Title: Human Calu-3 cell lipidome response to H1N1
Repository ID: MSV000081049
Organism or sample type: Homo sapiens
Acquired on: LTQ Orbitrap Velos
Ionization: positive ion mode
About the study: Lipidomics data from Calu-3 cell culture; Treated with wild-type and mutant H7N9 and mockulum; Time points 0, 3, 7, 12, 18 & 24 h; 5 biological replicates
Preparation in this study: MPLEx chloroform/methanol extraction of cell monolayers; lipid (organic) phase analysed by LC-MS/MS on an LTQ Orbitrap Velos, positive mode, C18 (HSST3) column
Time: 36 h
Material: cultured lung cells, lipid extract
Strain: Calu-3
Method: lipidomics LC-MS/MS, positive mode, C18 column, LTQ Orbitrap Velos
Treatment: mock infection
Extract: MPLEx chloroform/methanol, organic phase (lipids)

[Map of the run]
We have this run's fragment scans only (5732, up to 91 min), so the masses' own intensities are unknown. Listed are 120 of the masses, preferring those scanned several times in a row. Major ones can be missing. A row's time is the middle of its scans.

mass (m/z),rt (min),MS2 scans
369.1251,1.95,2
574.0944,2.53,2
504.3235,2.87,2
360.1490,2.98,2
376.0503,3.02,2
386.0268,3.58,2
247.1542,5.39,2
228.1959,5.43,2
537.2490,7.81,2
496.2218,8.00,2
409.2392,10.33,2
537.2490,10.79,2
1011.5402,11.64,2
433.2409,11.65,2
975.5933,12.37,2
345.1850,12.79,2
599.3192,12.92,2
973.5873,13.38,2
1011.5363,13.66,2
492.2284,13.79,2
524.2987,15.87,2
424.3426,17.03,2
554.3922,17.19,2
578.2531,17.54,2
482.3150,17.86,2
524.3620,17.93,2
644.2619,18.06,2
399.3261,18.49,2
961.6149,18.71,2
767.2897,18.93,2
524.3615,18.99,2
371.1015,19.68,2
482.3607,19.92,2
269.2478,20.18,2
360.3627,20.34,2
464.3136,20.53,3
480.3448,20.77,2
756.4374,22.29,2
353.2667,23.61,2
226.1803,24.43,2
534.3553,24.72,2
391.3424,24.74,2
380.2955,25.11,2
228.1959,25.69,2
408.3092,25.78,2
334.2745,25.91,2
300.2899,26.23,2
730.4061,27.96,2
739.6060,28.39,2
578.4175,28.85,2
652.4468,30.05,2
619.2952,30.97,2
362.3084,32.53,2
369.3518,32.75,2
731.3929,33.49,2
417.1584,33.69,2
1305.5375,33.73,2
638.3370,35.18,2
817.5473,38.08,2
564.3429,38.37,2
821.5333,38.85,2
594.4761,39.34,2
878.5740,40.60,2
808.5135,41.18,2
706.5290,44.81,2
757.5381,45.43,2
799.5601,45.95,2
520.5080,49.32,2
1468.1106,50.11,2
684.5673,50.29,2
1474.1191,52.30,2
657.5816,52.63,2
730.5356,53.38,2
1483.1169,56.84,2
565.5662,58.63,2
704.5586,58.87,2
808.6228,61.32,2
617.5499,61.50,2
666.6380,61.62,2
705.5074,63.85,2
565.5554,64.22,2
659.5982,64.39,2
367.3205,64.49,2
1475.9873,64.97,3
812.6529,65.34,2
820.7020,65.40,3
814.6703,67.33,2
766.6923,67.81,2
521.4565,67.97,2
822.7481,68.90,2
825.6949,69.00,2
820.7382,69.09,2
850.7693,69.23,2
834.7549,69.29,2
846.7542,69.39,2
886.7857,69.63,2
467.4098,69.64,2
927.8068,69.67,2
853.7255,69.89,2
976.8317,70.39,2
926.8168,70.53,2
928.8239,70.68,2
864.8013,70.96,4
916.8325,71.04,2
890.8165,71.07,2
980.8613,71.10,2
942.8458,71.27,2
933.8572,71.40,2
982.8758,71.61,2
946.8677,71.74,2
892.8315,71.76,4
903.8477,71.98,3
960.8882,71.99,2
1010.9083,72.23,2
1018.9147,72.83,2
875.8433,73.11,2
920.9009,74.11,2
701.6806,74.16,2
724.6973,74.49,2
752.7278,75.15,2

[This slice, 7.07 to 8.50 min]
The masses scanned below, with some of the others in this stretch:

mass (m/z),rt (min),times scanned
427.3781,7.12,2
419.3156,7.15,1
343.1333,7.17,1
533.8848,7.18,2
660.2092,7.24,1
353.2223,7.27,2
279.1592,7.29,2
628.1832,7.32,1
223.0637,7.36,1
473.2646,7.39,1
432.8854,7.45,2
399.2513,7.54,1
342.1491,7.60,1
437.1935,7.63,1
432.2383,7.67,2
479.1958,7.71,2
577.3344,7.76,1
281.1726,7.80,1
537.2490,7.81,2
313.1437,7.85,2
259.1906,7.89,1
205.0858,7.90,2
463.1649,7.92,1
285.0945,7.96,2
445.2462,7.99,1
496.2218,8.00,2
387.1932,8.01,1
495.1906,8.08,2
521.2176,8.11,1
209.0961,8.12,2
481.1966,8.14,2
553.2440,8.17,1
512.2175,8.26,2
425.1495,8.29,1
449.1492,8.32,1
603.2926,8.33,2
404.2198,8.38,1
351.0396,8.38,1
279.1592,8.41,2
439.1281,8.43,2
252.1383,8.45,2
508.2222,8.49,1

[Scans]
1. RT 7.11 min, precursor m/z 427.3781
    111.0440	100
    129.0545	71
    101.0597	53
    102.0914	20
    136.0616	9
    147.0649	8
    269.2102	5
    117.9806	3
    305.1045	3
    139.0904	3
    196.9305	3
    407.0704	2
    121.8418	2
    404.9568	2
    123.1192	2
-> C26H51O4+; most likely C26H50O4 as [M+H]+. No structure assigned. (p = 0.98). Class: Fatty Acyls.
Peak formulas, by exact mass: 269.2102 C16H29O3+; 147.0649 C6H11O4+; 129.0545 C6H9O3+; 111.0440 C6H7O2+; 101.0597 C5H9O2+
Structure candidates for C26H50O4 [M+H]+, most likely first: bis(8-methylnonyl) hexanedioate, CC(C)CCCCCCCOC(=O)CCCCC(=O)OCCCCCCCC(C)C 0.21; didecyl hexanedioate, CCCCCCCCCCOC(=O)CCCCC(=O)OCCCCCCCCCC 0.08; bis(5-methyl-2-propan-2-ylhexyl) hexanedioate, CC(C)CCC(COC(=O)CCCCC(=O)OCC(CCC(C)C)C(C)C)C(C)C 0.03; not listed 0.68

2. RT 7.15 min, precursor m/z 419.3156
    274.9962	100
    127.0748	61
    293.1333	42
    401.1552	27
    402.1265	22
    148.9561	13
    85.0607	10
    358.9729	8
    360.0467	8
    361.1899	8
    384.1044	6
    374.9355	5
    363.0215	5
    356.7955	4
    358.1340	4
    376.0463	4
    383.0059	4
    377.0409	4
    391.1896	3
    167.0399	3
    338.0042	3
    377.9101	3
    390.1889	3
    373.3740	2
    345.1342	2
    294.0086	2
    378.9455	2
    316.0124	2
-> Tentative composition C26H43O4+. Much of the strong signal is not assigned to this ion.

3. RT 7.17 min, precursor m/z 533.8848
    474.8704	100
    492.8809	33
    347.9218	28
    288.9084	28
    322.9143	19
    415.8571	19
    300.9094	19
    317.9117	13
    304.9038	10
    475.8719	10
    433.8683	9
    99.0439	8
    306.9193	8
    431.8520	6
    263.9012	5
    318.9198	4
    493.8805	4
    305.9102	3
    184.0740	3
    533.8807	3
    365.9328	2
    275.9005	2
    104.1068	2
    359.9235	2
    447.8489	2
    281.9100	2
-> Reads as inorganic or metal-containing ion. (p = 0.80)

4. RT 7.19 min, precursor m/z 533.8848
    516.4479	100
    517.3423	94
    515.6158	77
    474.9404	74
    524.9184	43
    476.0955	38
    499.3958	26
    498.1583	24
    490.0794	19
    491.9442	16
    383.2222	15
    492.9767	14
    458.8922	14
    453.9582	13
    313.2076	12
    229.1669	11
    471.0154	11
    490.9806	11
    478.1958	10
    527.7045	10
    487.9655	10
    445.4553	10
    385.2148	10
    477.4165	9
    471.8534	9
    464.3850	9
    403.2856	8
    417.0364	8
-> Reads as inorganic or metal-containing ion. This scan alone may not settle the call. (p = 0.78)

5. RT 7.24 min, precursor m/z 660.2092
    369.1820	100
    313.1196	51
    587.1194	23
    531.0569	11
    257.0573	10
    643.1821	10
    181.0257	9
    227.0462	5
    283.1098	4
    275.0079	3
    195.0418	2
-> Ranked ion formulas (unconfirmed): C32H36N3NaO9P+ 0.12.

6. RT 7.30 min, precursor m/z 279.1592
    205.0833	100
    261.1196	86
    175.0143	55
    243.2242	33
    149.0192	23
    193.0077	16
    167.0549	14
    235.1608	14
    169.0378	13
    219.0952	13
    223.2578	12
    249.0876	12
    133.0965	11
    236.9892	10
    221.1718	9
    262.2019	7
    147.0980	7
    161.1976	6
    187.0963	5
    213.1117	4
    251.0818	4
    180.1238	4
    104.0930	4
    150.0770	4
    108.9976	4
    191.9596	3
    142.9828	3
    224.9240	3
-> Tentative composition C16H23O4+. Much of the strong signal is not assigned to this ion.

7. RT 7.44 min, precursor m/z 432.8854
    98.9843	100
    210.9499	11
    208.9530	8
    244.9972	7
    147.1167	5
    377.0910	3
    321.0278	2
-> Reads as inorganic or metal-containing ion. (p = 0.80)

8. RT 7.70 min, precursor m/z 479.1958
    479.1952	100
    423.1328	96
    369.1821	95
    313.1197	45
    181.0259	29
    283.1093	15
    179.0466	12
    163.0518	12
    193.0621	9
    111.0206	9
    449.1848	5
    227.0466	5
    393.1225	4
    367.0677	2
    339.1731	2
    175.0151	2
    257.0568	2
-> Tentative composition C21H37O8P2+. (p = 0.61).
Peak formulas, by exact mass: 479.1952 C21H37O8P2+ precursor; 449.1848 C20H35O7P2+ (loss of CH2O); 423.1328 C17H29O8P2+ (loss of C4H8); 393.1225 C16H27O7P2+ (loss of C5H10O); 369.1821 C19H30O5P+; 313.1197 C15H22O5P+; 283.1093 C14H20O4P+; 227.0466 C10H12O4P+; 193.0621 C7H14O4P+; 181.0259 C5H10O5P+; 179.0466 C6H12O4P+; 163.0518 C6H12O3P+; 111.0206 C2H8O3P+

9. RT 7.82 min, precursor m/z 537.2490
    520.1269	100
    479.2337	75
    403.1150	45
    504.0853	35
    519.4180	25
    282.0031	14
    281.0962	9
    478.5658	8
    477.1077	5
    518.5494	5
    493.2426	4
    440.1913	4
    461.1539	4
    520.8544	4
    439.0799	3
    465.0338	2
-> Reads as siloxane background ion. This scan alone may not settle the call. (p = 0.93)

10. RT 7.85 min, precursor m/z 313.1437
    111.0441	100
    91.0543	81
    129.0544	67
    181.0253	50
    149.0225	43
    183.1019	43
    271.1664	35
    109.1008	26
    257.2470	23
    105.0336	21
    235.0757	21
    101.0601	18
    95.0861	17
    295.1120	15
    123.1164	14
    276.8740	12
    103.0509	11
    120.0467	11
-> C19H21O4+; most likely C19H20O4 as [M+H]+. No structure assigned. (p = 0.83).
Peak formulas, by exact mass: 235.0757 C16H11O2+; 183.1019 C10H15O3+; 149.0225 C8H5O3+; 129.0544 C6H9O3+; 123.1164 C9H15+; 111.0441 C6H7O2+; 109.1008 C8H13+; 105.0336 C7H5O+; 101.0601 C5H9O2+; 95.0861 C7H11+; 91.0543 C7H7+

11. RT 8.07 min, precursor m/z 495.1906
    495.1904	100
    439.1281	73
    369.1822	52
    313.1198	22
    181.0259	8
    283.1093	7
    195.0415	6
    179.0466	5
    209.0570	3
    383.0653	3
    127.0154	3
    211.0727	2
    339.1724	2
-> Losses from the precursor: C4H8 to 439.1281. Ranked ion formulas (unconfirmed): C21H37O9P2+ 0.71. Top candidate: [M+H]+ of C21H36O9P2. Under C21H37O9P2+: assigned ions: 439.1281 C17H29O9P2+, 383.0653 C13H21O9P2+, 369.1822 C19H30O5P+, 313.1198 C15H22O5P+, 283.1093 C14H20O4P+, 209.0570 C7H14O5P+, 195.0415 C6H12O5P+, 181.0259 C5H10O5P+, 179.0466 C6H12O4P+, 127.0154 C2H8O4P+.

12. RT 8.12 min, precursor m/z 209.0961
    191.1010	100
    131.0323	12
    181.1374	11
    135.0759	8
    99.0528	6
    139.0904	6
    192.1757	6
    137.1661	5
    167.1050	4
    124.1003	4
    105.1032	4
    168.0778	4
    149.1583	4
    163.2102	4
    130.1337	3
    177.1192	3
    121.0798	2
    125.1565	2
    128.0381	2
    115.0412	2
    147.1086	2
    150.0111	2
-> Composition C15H13O+; not identified further. This scan alone may not settle the call. Much of the strong signal is not assigned to this ion.

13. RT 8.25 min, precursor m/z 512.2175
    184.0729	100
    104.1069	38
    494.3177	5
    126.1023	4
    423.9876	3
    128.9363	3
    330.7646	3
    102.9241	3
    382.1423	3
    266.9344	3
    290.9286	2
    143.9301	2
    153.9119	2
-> Small ions: 104.1069 C5H14NO+. Commonly read as 104.1069 (choline), though other structures fit. Ranked ion formulas (unconfirmed): C30H30N3O5+ 0.13.

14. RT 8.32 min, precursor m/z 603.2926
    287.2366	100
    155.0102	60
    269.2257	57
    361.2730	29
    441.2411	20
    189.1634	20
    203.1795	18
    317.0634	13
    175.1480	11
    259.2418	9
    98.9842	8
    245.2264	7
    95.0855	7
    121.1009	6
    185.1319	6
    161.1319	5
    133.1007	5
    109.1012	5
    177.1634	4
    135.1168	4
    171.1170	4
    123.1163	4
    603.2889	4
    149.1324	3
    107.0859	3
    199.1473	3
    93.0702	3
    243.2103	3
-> Tentative composition C29H48O11P+. (p = 0.69).
Peak formulas, by exact mass: 603.2889 C29H48O11P+ precursor; 441.2411 C23H38O6P+; 361.2730 C23H37O3+; 317.0634 C9H18O10P+; 287.2366 C20H31O+; 269.2257 C20H29+; 259.2418 C19H31+; 245.2264 C18H29+; 203.1795 C15H23+; 189.1634 C14H21+; 185.1319 C14H17+; 177.1634 C13H21+; 175.1480 C13H19+; 171.1170 C13H15+; 161.1319 C12H17+; 155.0102 C3H8O5P+; 135.1168 C10H15+; 133.1007 C10H13+; 121.1009 C9H13+; 109.1012 C8H13+; 98.9842 H4O4P+; 95.0855 C7H11+

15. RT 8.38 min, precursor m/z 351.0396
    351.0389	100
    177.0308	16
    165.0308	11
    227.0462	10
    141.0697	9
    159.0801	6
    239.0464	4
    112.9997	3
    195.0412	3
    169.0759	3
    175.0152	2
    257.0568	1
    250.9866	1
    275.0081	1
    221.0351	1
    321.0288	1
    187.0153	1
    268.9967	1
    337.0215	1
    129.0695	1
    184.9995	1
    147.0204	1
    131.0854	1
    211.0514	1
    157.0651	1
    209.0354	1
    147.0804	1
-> Probably not a sample metabolite as such: calcium adduct ion, CaC14H15O8+. (p = 0.50)

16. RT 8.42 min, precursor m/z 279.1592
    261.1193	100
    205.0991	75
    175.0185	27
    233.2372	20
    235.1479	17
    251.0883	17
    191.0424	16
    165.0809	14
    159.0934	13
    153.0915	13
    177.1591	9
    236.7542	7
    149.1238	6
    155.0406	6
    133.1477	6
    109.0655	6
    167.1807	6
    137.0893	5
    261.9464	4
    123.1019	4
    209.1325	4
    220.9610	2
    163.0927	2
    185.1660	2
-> Tentative composition C16H23O4+. This scan alone may not settle the call. Much of the strong signal is not assigned to this ion.

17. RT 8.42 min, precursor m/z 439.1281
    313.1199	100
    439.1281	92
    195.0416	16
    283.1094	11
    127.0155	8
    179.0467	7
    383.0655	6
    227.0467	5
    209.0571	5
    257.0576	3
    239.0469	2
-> Ranked ion formulas (unconfirmed): C17H29O9P2+ 0.58; C22H25NaO6P+ 0.33. Top candidate: [M+H]+ of C17H28O9P2. Under C17H29O9P2+: fragments: 383.0655 C13H21O9P2+, 313.1199 C15H22O5P+, 283.1094 C14H20O4P+, 227.0467 C10H12O4P+, 209.0571 C7H14O5P+, 195.0416 C6H12O5P+, 179.0467 C6H12O4P+, 127.0155 C2H8O4P+.

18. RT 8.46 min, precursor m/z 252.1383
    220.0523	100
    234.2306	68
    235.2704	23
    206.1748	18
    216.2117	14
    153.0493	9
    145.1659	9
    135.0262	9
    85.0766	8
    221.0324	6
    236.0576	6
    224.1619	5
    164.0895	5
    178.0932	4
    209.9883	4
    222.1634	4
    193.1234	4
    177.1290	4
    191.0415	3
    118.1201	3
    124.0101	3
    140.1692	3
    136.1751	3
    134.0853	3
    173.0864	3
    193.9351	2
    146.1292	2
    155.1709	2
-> Composition C17H18NO+; not identified further. This scan alone may not settle the call. Much of the strong signal is not assigned to this ion.

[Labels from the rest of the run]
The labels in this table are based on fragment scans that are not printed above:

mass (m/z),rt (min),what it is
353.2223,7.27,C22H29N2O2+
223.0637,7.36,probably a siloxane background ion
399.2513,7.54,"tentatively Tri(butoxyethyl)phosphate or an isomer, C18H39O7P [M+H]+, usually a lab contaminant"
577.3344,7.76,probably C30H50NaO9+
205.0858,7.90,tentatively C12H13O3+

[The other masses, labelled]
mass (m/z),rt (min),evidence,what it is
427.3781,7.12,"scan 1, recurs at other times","probably C26H50O4 [M+H]+ (perhaps background, or a peak's tail)"
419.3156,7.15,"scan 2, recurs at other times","tentatively C26H43O4+ (the spectrum may be mixed) (perhaps background, or a peak's tail)"
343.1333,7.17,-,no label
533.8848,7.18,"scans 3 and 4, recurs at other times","probably an inorganic or metal-containing ion (perhaps background, or a peak's tail)"
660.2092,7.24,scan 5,no label
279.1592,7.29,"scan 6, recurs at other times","tentatively C16H23O4+ (the spectrum may be mixed) (perhaps background, or a peak's tail)"
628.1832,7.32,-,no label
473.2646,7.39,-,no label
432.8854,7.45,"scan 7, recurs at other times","probably an inorganic or metal-containing ion (perhaps background, or a peak's tail)"
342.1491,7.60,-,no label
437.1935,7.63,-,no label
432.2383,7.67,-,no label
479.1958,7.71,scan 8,tentatively C21H37O8P2+
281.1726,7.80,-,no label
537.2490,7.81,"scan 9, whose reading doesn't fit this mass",no label
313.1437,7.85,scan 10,probably C19H20O4 [M+H]+
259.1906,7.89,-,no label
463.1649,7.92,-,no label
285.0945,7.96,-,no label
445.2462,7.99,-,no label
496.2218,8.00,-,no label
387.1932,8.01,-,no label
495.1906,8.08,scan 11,no label
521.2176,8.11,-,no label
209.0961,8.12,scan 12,probably C15H13O+ (the spectrum may be mixed)
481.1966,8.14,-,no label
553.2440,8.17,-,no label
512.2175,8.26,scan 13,no label
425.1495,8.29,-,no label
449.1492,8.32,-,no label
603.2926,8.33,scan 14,tentatively C29H48O11P+
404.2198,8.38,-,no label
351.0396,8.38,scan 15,probably a calcium adduct ion
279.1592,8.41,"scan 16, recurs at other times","tentatively C16H23O4+ (the spectrum may be mixed) (perhaps background, or a peak's tail)"
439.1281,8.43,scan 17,no label
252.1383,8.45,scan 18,probably C17H18NO+ (the spectrum may be mixed)
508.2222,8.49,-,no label